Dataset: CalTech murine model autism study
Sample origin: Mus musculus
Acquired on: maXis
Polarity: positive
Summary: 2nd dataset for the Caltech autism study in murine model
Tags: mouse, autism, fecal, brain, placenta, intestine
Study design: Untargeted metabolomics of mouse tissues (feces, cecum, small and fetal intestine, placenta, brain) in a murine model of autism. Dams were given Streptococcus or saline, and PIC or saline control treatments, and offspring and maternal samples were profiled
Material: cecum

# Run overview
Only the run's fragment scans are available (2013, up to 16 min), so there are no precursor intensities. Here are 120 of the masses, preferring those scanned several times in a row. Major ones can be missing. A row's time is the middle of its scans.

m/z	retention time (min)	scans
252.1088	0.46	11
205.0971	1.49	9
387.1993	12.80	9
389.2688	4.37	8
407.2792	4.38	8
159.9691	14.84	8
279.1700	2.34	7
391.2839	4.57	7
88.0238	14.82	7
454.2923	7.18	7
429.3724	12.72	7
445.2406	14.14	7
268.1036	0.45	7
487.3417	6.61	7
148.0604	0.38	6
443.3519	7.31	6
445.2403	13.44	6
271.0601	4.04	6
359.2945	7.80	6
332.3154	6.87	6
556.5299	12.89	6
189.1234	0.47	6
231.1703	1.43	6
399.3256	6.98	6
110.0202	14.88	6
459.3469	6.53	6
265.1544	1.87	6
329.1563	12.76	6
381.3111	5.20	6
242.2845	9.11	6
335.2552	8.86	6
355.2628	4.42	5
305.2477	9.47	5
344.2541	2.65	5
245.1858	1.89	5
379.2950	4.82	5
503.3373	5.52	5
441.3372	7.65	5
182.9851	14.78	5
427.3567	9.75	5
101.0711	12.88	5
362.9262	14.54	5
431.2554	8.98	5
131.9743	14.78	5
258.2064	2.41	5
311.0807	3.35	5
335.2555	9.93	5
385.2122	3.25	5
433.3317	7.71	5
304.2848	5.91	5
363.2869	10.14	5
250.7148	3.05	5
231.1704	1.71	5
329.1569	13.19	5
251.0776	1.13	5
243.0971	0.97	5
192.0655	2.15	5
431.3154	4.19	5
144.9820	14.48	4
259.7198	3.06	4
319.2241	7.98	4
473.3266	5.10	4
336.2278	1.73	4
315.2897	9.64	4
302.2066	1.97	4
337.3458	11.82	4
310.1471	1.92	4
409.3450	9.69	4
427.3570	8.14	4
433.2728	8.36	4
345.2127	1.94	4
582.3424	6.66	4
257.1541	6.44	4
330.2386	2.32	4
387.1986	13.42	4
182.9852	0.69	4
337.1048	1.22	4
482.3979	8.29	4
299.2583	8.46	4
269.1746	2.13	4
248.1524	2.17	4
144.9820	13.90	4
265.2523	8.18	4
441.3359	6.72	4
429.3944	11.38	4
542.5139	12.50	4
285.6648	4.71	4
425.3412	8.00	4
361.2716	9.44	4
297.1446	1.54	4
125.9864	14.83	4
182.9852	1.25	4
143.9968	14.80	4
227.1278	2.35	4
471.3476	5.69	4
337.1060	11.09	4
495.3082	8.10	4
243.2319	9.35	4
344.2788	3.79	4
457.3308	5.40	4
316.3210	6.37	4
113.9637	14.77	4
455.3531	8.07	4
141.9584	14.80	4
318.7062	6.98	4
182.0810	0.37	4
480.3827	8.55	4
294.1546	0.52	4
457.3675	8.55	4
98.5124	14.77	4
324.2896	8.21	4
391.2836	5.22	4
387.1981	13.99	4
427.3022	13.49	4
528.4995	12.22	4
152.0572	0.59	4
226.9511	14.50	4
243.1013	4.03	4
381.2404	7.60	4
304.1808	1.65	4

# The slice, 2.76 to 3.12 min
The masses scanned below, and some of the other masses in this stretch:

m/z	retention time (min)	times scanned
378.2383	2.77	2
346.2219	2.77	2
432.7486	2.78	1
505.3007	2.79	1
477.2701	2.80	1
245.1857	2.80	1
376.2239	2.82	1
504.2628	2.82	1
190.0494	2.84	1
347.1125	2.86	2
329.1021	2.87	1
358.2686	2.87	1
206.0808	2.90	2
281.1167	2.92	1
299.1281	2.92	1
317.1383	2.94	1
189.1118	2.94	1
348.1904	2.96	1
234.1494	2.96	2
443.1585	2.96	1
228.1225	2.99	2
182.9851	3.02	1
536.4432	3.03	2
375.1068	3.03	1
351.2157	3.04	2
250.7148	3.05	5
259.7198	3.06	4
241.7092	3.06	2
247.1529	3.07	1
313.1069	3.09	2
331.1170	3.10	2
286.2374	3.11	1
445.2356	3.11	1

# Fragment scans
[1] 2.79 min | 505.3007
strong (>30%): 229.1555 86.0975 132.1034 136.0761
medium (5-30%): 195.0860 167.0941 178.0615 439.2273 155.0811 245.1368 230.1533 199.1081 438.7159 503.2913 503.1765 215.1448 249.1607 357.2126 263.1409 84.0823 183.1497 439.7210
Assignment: C26H41N4O6+; most likely C26H40N4O6 as [M+H]+. No structure assigned. A better scan would help confirm this.
Candidates for C26H40N4O6 [M+H]+, with the chance of each:
CCC(C)C(NC(=O)C1CCCN1C(=O)C(NC(=O)C(N)Cc1ccc(O)cc1)C(C)CC)C(=O)O (0.27)
something else (0.73)
Assigned peaks:
86.0975 C5H12N+
136.0761 C8H10NO+
155.0811 C7H11N2O2+
178.0615 C8H8N3O2+
183.1497 C10H19N2O+
199.1081 C9H15N2O3+
229.1555 C11H21N2O3+
230.1533 C15H20NO+
245.1368 C12H21O5+
249.1607 C14H21N2O2+
357.2126 C16H29N4O5+

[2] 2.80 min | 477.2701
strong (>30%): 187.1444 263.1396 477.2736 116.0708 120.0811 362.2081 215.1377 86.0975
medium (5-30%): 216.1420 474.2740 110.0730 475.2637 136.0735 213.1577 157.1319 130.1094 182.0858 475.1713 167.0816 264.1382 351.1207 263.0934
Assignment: C24H37N4O6+; most likely C24H36N4O6 as [M+H]+. No structure assigned. Likely class: Polypeptides.
Candidates for C24H36N4O6 [M+H]+, with the chance of each:
CCC(C)C(NC(=O)C(N)C(C)O)C(=O)NC(Cc1ccccc1)C(=O)N1CCCC1C(=O)O (in silico) (0.11)
CC(C)CC(NC(=O)C(N)C(C)O)C(=O)NC(Cc1ccccc1)C(=O)N1CCCC1C(=O)O (in silico) (0.06)
something else (0.83)
Assigned peaks:
86.0975 C5H12N+
116.0708 C5H10NO2+
120.0811 C8H10N+
157.1319 C8H17N2O+
167.0816 C8H11N2O2+
187.1444 C9H19N2O2+
213.1577 C11H21N2O2+
215.1377 C10H19N2O3+
263.1396 C14H19N2O3+
362.2081 C19H28N3O4+
477.2736 C24H37N4O6+ (precursor)

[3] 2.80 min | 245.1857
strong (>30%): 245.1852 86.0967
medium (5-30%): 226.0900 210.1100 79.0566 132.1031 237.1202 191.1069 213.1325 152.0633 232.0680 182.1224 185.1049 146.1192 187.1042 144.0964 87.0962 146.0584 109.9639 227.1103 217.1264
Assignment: C12H25N2O3+; most likely C12H24N2O3 as [M+H]+. No structure assigned.

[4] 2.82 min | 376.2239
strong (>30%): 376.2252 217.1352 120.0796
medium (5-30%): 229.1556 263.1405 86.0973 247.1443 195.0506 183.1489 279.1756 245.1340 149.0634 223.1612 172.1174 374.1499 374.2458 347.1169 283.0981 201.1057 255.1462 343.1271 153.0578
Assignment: Tentative composition C20H30N3O4+. A better scan would help confirm this.

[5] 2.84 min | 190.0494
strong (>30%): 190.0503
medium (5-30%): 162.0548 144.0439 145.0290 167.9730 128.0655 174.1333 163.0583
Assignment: C10H8NO3+; most likely C10H7NO3 as [M+H]+. No structure assigned.
Candidates for C10H7NO3 [M+H]+, with the chance of each:
1,3-dihydro-1-benzazepine-2,6,7-trione, O=C1CC=CC2=C(C=CC(=O)C2=O)N1 (0.08)
2-amino-5-hydroxy-1,4-dihydronaphthalene-1,4-dione, NC1=CC(=O)c2c(O)cccc2C1=O (0.07)
NC1=CC(=O)C(=O)c2ccc(O)cc21 (in silico) (0.03)
8-hydroxy-2-quinolinecarboxylic acid, O=C(O)c1ccc2cccc(O)c2n1 (0.03)
something else (0.79)
Assigned peaks:
144.0439 C9H6NO+ (loss of CH2O2)
145.0290 C9H5O2+ (loss of CH3NO)
162.0548 C9H8NO2+ (loss of CO)
190.0503 C10H8NO3+ (precursor)

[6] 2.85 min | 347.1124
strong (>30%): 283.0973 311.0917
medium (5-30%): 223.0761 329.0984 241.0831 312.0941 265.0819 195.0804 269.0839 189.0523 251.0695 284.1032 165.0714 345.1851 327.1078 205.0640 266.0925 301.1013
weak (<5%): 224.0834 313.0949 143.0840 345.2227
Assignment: C18H19O7+; most likely C18H18O7 as [M+H]+. No structure assigned.
Assigned peaks:
143.0840 C11H11+
195.0804 C14H11O+
205.0640 C15H9O+
223.0761 C15H11O2+
251.0695 C16H11O3+
283.0973 C17H15O4+ (loss of CH2O2 + H2O)
311.0917 C18H15O5+ (loss of 2 H2O)

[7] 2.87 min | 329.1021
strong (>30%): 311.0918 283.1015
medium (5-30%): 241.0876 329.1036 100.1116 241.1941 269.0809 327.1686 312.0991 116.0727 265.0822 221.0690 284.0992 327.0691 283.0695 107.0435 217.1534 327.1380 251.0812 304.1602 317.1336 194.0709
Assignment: Elutes with scan 6, and together they fit one molecule, C18H18O7, as [M+H]+ there and [M+H-H2O]+ here. That would make the ion C18H17O6+.
Candidates for C18H16O6 [M+H]+, with the chance of each:
Frenolicin B, CCCC1OC2CC(=O)OC2C2=C1C(=O)c1c(O)cccc1C2=O (0.24)
something else (0.76)
Assigned peaks:
269.0809 C16H13O4+ (loss of C2H4O2)
311.0918 C18H15O5+ (loss of H2O)
329.1036 C18H17O6+ (precursor)

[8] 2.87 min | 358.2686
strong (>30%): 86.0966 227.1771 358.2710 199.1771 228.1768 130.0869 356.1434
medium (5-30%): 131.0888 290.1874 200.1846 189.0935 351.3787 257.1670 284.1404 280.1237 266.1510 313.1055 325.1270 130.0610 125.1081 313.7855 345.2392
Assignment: Tentative composition C18H36N3O4+. A better scan would help confirm this.

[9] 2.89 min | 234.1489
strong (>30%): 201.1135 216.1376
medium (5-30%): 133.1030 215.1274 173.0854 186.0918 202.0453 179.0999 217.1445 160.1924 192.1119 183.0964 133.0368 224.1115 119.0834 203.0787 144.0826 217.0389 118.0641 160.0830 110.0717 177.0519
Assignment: The ion is C14H20NO2+.
Assigned peaks:
118.0641 C8H8N+
186.0918 C12H12NO+
216.1376 C14H18NO+ (loss of H2O)

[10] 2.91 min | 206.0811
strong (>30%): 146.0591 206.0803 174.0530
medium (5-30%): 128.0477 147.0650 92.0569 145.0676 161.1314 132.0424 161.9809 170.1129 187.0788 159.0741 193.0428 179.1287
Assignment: Tentatively Methyl oxindole-3-acetate, COC(=O)CC1C(=O)Nc2ccccc21 (C11H11NO3, [M+H]+). Likely class: Indoles and derivatives. A better scan would help confirm this.
Candidates for C11H11NO3 [M+H]+, with the chance of each:
Methyl oxindole-3-acetate, COC(=O)CC1C(=O)Nc2ccccc21 (0.59)
2-(4-oxo-2,3-dihydro-1H-quinolin-2-yl)acetic acid, O=C(O)CC1CC(=O)c2ccccc2N1 (0.04)
something else (0.37)
Assigned peaks:
146.0591 C9H8NO+ (loss of C2H4O2)
206.0803 C11H12NO3+ (precursor)

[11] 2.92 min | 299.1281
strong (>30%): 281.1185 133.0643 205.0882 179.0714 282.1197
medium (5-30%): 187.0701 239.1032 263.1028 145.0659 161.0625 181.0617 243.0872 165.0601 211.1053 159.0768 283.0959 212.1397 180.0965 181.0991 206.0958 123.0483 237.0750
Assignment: Tentatively Enterolactone, O=C1OCC(Cc2cccc(O)c2)C1Cc1cccc(O)c1 (C18H18O4, [M+H]+).

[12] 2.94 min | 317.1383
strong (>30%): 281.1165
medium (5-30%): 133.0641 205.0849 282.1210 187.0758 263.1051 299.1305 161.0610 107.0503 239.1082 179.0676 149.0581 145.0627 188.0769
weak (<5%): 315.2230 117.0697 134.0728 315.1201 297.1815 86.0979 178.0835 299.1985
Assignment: C18H21O5+; most likely C18H20O5 as [M+H]+. No structure assigned.
Assigned peaks:
117.0697 C9H9+
133.0641 C9H9O+
149.0581 C9H9O2+
187.0758 C12H11O2+
205.0849 C12H13O3+
239.1082 C16H15O2+ (loss of C2H6O3)
263.1051 C18H15O2+ (loss of 3 H2O)
281.1165 C18H17O3+ (loss of 2 H2O)

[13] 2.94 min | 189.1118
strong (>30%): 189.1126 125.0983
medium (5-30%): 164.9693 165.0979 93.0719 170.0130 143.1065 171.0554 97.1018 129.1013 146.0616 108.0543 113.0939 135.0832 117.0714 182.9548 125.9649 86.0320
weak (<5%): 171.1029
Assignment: Precursor loses CH2O2 to 143.1065. By mass alone: 97.1018 C7H13+.

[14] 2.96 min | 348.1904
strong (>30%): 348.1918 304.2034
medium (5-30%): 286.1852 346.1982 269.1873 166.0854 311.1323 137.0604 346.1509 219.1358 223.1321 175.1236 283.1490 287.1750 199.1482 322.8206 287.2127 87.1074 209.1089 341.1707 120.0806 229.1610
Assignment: Tentative composition C18H26N3O4+. A better scan would help confirm this.

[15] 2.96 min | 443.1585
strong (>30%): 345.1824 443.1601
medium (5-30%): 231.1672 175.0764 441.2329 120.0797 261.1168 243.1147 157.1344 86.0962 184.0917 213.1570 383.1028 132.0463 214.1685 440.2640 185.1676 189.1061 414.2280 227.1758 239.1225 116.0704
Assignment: Precursor loses H3PO4 to 345.1824. By mass alone: 157.1344 C8H17N2O+, 116.0704 C5H10NO2+, 86.0962 C5H12N+.

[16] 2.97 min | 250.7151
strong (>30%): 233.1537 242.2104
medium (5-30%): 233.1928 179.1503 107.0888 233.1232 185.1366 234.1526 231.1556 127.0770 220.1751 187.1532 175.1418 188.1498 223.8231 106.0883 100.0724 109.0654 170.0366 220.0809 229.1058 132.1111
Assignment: Unknown.

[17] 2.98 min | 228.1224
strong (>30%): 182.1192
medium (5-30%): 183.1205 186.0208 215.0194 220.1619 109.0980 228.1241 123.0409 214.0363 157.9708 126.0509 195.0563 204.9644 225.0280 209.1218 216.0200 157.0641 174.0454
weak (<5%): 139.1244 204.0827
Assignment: The ion is C11H18NO4+. A better scan would help confirm this.

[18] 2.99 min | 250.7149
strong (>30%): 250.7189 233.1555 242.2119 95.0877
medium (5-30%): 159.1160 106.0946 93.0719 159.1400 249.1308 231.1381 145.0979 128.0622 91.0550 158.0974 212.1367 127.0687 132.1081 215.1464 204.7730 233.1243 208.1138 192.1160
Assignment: No confident match or formula.

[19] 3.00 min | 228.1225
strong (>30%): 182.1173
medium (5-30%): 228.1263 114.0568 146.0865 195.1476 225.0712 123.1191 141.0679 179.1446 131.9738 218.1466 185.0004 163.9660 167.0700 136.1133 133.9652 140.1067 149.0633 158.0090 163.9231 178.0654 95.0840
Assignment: The ion is C11H18NO4+. Likely class: Carboxylic acids and derivatives.
Assigned peaks:
95.0840 C7H11+
140.1067 C8H14NO+ (loss of C3H4O3)
167.0700 C9H11O3+ (loss of C2H7NO)
182.1173 C10H16NO2+ (loss of CH2O2)

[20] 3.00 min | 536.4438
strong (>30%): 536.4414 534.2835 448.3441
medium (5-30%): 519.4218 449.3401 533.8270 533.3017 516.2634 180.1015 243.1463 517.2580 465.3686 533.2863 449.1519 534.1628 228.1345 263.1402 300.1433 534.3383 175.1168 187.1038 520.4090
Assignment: Tentative composition C31H58N3O4+. A better scan would help confirm this.

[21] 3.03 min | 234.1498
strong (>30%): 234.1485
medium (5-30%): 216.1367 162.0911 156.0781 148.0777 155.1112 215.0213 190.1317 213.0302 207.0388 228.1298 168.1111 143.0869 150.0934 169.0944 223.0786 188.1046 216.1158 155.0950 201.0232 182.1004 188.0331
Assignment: The ion is C14H20NO2+. Some main peaks are unassigned, so the spectrum may be mixed.

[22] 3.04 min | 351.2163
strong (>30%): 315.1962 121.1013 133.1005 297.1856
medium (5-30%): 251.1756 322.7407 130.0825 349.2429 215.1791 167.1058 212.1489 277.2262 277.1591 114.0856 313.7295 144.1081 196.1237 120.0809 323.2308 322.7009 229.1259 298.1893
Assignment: Precursor loses 2 H2O to 315.1962, 3 H2O to 297.1856. Ranked ion formulas (unconfirmed): C20H31O5+, score 0.80. Top candidate: [M+H]+ of C20H30O5. Under C20H31O5+: fragment formulas: 315.1962 C20H27O3+, 297.1856 C20H25O2+, 215.1791 C16H23+, 167.1058 C10H15O2+, 133.1005 C10H13+, 121.1013 C9H13+.

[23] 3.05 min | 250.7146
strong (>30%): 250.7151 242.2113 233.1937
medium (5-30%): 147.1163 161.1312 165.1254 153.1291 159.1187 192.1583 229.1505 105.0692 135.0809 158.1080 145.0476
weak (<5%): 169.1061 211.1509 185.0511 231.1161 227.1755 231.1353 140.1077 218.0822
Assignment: No confident match or formula.

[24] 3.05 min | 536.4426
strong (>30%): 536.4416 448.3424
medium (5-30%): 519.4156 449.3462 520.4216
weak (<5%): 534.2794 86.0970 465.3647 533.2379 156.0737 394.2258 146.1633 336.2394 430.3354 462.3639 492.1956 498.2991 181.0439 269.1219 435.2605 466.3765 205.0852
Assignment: C31H58N3O4+; most likely C31H57N3O4 as [M+H]+. No structure assigned.
Candidates for C31H57N3O4 [M+H]+, with the chance of each:
CC(CCC(=O)NCCCNCCCCN)C1CCC2C3C(O)C(O)C4CC(O)CCC4(C)C3CCC12C (in silico) (0.13)
Spermidine-CA, CC(CCC(=O)NCCCNCCCCN)C1CCC2C3C(O)CC4CC(O)CCC4(C)C3CC(O)C12C (in silico) (0.03)
something else (0.84)
Assigned peaks:
86.0970 C5H12N+
448.3424 C27H46NO4+ (loss of C4H12N2)
465.3647 C27H49N2O4+ (loss of C4H9N)
519.4156 C31H55N2O4+ (loss of NH3)
536.4416 C31H58N3O4+ (precursor)

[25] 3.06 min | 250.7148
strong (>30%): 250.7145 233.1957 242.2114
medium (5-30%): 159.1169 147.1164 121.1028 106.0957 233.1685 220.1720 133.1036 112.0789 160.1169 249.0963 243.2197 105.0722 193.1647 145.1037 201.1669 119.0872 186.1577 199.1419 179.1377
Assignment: Unassigned.

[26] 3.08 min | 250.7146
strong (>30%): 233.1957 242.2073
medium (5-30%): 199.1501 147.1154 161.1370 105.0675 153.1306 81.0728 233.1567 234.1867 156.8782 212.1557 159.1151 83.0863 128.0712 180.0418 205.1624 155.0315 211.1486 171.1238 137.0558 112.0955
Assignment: Not annotated.

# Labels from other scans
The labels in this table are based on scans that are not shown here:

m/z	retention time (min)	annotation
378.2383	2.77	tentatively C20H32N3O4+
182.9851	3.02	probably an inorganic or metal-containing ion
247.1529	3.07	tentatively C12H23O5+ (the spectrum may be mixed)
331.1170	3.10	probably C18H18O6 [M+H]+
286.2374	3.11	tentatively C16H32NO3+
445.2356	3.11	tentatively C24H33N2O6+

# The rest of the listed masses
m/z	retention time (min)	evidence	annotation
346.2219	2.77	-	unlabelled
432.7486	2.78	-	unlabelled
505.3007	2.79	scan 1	probably C26H40N4O6 [M+H]+
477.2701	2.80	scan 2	probably C24H36N4O6 [M+H]+
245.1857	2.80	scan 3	probably C12H24N2O3 [M+H]+
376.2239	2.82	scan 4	tentatively C20H30N3O4+
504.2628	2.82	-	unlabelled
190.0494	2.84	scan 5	probably C10H7NO3 [M+H]+
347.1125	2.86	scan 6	probably C18H18O7 [M+H]+
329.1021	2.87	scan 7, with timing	probably [M+H-H2O]+ of the molecule that gives 347.1125 (C18H18O7)
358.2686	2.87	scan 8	tentatively C18H36N3O4+
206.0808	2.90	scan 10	tentatively Methyl oxindole-3-acetate, C11H11NO3 [M+H]+
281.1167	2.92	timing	probably [M+H-H2O]+ of the molecule that gives 299.1281 (tentatively Enterolactone)
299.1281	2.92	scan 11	tentatively Enterolactone, C18H18O4 [M+H]+
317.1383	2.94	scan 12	probably C18H20O5 [M+H]+
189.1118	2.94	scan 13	unlabelled
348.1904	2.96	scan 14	tentatively C18H26N3O4+
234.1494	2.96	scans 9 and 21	C14H20NO2+
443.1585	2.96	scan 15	unlabelled
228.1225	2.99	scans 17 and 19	probably C11H18NO4+
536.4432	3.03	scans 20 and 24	probably C31H57N3O4 [M+H]+
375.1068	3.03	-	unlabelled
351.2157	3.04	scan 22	unlabelled
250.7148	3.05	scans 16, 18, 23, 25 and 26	unlabelled
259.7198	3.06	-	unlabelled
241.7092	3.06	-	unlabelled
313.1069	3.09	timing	probably [M+H-H2O]+ of the molecule that gives 331.1170 (C18H18O6)

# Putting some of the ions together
- At 2.86 min, 2 masses probably come from one molecule, C18H18O7: 347.1125 [M+H]+ and 329.1021 [M+H-H2O]+.
- At 2.92 min, 2 masses probably come from one molecule, tentatively Enterolactone (C18H18O4): 299.1281 [M+H]+ and 281.1167 [M+H-H2O]+.
- At 3.10 min, 2 masses probably come from one molecule, C18H18O6: 331.1170 [M+H]+ and 313.1069 [M+H-H2O]+.